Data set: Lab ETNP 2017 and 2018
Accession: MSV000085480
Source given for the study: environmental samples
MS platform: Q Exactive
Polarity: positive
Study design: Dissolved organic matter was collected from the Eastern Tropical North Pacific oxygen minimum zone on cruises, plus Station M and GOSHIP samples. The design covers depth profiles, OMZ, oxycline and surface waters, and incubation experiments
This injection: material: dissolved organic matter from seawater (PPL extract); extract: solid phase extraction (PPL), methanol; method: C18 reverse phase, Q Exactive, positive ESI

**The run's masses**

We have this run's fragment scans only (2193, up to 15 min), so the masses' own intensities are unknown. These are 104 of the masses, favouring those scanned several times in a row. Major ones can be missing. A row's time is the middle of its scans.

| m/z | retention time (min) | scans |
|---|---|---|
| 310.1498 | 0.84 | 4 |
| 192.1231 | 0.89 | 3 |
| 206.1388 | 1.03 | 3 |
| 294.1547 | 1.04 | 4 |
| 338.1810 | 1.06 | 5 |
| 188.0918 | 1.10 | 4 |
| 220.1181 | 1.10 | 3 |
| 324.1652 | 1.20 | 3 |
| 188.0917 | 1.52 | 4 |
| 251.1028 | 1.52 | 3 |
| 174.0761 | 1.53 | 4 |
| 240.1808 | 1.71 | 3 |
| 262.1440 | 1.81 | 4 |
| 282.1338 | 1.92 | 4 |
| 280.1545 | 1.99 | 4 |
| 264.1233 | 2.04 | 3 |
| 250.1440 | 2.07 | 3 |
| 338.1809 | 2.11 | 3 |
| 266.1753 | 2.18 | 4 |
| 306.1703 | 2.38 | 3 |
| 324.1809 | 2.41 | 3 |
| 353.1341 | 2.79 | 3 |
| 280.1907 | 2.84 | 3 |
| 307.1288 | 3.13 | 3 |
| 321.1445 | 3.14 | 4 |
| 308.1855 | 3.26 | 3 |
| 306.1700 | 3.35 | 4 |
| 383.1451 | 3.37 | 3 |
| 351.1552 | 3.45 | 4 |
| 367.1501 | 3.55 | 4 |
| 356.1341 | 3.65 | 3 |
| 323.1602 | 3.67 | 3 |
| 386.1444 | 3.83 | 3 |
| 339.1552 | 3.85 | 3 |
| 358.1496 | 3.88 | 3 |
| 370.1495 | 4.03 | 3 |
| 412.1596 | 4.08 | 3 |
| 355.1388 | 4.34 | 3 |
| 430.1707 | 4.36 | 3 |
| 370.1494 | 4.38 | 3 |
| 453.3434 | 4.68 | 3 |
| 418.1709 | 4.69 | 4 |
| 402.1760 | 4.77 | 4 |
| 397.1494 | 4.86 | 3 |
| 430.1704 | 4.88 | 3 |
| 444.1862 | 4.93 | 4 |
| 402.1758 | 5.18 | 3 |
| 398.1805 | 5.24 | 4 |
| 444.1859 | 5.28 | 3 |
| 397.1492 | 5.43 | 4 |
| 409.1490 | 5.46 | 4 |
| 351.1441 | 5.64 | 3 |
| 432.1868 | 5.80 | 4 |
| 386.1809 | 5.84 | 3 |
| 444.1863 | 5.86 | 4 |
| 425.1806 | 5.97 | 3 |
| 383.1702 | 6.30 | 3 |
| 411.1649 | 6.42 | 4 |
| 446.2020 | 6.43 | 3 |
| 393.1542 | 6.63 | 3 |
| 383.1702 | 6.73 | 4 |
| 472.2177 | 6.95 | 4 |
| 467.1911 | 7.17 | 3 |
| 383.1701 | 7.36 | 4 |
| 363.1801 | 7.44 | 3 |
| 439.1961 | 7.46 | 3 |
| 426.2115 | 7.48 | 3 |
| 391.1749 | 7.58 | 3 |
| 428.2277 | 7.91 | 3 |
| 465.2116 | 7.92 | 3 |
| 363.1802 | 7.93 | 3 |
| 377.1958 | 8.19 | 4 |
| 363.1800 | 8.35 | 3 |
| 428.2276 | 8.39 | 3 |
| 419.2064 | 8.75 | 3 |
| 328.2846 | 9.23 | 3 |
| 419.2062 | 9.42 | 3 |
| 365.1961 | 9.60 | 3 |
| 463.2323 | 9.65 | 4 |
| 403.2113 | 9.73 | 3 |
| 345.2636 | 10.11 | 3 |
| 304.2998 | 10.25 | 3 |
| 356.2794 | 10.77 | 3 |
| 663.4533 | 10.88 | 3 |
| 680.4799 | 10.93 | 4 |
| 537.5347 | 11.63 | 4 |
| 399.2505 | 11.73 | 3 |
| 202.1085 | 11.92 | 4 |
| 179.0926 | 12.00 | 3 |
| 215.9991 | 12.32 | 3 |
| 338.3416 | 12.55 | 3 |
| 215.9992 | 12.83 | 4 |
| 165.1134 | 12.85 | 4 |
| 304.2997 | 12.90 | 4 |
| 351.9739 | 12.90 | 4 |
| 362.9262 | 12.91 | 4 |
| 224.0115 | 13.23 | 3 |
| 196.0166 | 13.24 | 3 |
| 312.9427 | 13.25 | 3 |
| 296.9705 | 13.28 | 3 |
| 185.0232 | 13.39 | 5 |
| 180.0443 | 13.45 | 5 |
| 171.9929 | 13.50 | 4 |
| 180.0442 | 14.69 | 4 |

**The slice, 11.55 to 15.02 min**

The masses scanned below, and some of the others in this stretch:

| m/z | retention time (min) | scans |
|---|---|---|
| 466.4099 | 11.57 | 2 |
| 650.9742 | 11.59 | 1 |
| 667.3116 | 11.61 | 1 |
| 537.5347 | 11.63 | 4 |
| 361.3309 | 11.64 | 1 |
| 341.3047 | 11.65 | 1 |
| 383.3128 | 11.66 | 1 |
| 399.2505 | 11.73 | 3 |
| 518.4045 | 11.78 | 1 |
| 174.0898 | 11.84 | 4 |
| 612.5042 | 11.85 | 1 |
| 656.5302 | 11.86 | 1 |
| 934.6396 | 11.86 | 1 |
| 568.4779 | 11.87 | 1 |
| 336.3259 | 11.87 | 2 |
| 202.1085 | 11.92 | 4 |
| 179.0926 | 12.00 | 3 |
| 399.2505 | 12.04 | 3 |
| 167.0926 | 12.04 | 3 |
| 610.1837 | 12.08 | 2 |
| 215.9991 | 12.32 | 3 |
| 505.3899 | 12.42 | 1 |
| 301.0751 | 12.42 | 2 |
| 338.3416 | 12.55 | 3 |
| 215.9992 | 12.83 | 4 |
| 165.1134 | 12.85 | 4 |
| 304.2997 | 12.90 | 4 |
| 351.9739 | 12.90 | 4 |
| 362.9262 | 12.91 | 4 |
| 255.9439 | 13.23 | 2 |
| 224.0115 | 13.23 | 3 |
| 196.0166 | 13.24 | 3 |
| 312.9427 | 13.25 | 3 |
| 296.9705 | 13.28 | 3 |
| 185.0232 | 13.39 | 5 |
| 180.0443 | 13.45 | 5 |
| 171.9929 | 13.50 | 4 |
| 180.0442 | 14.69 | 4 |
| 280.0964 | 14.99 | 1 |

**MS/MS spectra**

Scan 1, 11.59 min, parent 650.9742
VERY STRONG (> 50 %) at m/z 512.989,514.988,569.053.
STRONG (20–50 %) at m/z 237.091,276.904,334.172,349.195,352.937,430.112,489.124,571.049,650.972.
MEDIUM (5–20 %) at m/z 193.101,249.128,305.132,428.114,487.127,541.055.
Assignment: No confident formula. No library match.

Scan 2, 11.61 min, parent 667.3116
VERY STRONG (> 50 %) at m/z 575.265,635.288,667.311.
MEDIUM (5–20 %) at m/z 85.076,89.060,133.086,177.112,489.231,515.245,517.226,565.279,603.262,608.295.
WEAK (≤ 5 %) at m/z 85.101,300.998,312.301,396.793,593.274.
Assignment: By mass alone: 133.086 C6H13O3+, 89.060 C4H9O2+, 85.076 C4H9N2+. No confident formula. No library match.

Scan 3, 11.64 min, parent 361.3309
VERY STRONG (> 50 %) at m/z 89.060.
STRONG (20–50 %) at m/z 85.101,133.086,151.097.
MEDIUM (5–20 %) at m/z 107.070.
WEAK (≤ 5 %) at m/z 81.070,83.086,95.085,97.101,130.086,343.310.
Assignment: Likely 2-[2-(2-pentadecoxyethoxy)ethoxy]ethanol, CCCCCCCCCCCCCCCOCCOCCOCCO or a close isomer (C21H44O4, [M+H]+). Class: Organooxygen compounds.
Assigned peaks:
  151.097: C6H15O4+
  107.070: C4H11O3+
  85.101: C6H13+
  83.086: C6H11+

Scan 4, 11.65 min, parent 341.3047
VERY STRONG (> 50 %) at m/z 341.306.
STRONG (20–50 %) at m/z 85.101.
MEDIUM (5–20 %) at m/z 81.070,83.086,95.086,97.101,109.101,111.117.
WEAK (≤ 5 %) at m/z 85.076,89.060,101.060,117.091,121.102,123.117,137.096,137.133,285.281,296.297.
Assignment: Likely the lipid MG 18:0 (C21H42O4, [M+H-H2O]+).
Assigned peaks:
  341.306: precursor
  137.133: C10H17+
  137.096: C9H13O+
  123.117: C9H15+
  121.102: C9H13+
  117.091: C6H13O2+
  111.117: C8H15+
  109.101: C8H13+
  101.060: C5H9O2+
  97.101: C7H13+
  95.086: C7H11+
  85.101: C6H13+
  83.086: C6H11+
  81.070: C6H9+

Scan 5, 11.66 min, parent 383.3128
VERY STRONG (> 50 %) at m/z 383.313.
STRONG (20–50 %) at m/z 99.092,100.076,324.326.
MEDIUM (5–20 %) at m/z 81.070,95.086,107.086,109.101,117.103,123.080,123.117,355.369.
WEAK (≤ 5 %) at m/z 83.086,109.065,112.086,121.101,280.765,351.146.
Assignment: Appears at about the same time as scan 3, and the two masses fit one molecule, C21H44O4, as [M+H]+ there and [M+Na]+ here. So this ion is probably C21H44NaO4+.

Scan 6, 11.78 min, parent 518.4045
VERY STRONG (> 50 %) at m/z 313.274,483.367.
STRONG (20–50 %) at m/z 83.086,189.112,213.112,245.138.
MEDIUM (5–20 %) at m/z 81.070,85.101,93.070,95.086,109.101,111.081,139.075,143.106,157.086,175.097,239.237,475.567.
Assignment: Tentative composition C28H56NO7+.
Assigned peaks:
  483.367: C28H51O6+ loss of H2O + NH3
  313.274: C19H37O3+
  245.138: C12H21O5+
  239.237: C16H31O+
  213.112: C11H17O4+
  189.112: C9H17O4+
  175.097: C8H15O4+
  157.086: C8H13O3+
  143.106: C8H15O2+
  139.075: C8H11O2+
  111.081: C7H11O+
  109.101: C8H13+
  95.086: C7H11+
  93.070: C7H9+
  85.101: C6H13+
  83.086: C6H11+
  81.070: C6H9+

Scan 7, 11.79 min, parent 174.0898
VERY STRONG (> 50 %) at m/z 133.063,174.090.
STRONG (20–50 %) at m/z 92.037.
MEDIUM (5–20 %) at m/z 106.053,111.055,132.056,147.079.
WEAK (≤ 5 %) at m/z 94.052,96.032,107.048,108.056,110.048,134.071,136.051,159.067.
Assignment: By mass alone: 132.056 C7H6N3+. No confident formula. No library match.

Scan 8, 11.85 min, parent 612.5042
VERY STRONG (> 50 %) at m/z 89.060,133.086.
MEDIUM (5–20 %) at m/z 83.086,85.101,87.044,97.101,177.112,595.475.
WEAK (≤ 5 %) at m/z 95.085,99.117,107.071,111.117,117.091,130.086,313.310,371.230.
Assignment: Tentatively CCCCCCCCCCCCCCCCOCCOCCOCCOCCOCCOCCOCCOCCO or a related isomer (C32H66O9, [M+NH4]+). Class: Organooxygen compounds.
Assigned peaks:
  313.310: C20H41O2+
  117.091: C6H13O2+
  111.117: C8H15+
  97.101: C7H13+
  87.044: C4H7O2+
  85.101: C6H13+
  83.086: C6H11+

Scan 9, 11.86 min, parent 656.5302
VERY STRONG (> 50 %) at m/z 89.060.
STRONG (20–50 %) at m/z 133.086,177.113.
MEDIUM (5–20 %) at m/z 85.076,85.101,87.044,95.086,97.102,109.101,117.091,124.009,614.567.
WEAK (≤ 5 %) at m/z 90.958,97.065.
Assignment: Tentatively CCCCCCCCCCCCCCCCOCCOCCOCCOCCOCCOCCOCCOCCOCCO or a related isomer (C34H70O10, [M+NH4]+). Class: Organooxygen compounds.
Assigned peaks:
  117.091: C6H13O2+
  109.101: C8H13+
  97.102: C7H13+
  97.065: C6H9O+
  95.086: C7H11+
  87.044: C4H7O2+
  85.101: C6H13+

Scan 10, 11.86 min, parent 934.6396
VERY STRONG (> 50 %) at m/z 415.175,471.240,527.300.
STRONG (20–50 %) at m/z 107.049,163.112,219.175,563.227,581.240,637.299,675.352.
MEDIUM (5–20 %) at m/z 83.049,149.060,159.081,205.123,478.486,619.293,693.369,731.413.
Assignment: Tentative composition C56H88NO10+.
Assigned peaks:
  637.299: C36H45O10+
  527.300: C31H43O7+
  471.240: C30H33NO4+•
  415.175: C23H27O7+
  219.175: C15H23O+
  205.123: C13H17O2+
  163.112: C11H15O+
  159.081: C11H11O+
  149.060: C9H9O2+
  107.049: C7H7O+
  83.049: C5H7O+

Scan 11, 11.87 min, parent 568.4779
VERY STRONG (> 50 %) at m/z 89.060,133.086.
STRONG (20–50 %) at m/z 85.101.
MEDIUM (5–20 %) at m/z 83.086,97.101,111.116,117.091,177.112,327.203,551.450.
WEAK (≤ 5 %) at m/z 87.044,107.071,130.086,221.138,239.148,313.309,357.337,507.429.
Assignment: Tentatively CCCCCCCCCCCCCCCCOCCOCCOCCOCCOCCOCCOCCO or a related isomer (C30H62O8, [M+NH4]+).
Assigned peaks:
  117.091: C6H13O2+
  111.116: C8H15+
  97.101: C7H13+
  87.044: C4H7O2+
  85.101: C6H13+
  83.086: C6H11+

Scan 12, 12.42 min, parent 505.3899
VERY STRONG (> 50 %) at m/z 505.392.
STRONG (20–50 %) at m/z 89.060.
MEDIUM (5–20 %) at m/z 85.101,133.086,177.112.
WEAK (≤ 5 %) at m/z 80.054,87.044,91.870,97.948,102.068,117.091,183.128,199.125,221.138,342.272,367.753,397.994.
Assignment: By mass alone: 133.086 C6H13O3+, 117.091 C6H13O2+, 89.060 C4H9O2+, 87.044 C4H7O2+, 85.101 C6H13+. No confident formula. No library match.

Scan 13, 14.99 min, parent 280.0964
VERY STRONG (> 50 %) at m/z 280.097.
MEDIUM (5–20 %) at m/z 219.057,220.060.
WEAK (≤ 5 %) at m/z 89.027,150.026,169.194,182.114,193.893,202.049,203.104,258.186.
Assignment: Probably not a sample metabolite as such: calcium adduct ion, CaC11H18N3O3+.

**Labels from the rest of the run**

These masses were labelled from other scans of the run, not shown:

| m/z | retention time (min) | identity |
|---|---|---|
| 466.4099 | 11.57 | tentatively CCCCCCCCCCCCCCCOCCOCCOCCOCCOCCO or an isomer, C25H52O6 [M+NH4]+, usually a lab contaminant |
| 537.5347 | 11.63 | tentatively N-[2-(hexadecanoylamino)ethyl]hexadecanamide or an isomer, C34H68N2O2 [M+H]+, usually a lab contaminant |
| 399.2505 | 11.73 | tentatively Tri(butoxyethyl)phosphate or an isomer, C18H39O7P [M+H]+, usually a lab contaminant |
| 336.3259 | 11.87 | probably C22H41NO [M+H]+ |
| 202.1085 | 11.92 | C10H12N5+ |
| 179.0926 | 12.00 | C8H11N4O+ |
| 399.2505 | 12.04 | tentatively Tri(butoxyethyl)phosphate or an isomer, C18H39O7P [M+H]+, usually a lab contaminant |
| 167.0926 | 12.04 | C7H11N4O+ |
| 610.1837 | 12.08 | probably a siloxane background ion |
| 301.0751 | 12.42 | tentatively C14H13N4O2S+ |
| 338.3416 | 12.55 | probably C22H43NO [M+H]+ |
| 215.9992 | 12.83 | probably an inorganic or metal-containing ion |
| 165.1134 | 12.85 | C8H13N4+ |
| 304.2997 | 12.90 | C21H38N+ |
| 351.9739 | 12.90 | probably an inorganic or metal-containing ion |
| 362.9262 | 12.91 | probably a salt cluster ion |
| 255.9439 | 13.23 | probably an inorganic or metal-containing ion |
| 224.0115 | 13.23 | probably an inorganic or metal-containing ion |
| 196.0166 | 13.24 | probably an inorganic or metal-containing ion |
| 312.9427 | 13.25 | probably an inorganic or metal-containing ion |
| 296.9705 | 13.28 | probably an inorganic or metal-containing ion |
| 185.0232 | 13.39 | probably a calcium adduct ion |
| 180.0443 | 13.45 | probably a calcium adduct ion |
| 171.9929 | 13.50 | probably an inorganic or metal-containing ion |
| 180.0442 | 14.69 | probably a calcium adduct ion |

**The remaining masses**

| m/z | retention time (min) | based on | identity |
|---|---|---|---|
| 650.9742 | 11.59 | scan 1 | unlabelled |
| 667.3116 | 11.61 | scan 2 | unlabelled |
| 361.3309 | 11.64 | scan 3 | likely 2-[2-(2-pentadecoxyethoxy)ethoxy]ethanol or an isomer, C21H44O4 [M+H]+, usually a lab contaminant |
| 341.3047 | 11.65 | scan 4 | likely MG 18:0, C21H42O4 [M+H-H2O]+ |
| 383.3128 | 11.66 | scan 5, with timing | probably [M+Na]+ of the molecule that gives 361.3309 (likely 2-[2-(2-pentadecoxyethoxy)ethoxy]ethanol or an isomer), usually a lab contaminant |
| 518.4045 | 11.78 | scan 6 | tentatively C28H56NO7+ |
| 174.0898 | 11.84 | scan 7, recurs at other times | unlabelled (perhaps background, or a peak's tail) |
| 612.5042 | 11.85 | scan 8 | tentatively CCCCCCCCCCCCCCCCOCCOCCOCCOCCOCCOCCOCCOCCO or an isomer, C32H66O9 [M+NH4]+, usually a lab contaminant |
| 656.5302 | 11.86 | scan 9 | tentatively CCCCCCCCCCCCCCCCOCCOCCOCCOCCOCCOCCOCCOCCOCCO or an isomer, C34H70O10 [M+NH4]+, usually a lab contaminant |
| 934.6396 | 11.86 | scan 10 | tentatively C56H88NO10+ |
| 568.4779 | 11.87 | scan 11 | tentatively CCCCCCCCCCCCCCCCOCCOCCOCCOCCOCCOCCOCCO or an isomer, C30H62O8 [M+NH4]+, usually a lab contaminant |
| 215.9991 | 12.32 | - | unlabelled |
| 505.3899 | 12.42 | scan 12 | unlabelled |
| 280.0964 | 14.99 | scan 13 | probably a calcium adduct ion |

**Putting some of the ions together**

- At 11.64 min, 2 masses probably come from one molecule, likely 2-[2-(2-pentadecoxyethoxy)ethoxy]ethanol or an isomer (C21H44O4), usually a lab contaminant: 361.3309 [M+H]+ and 383.3128 [M+Na]+.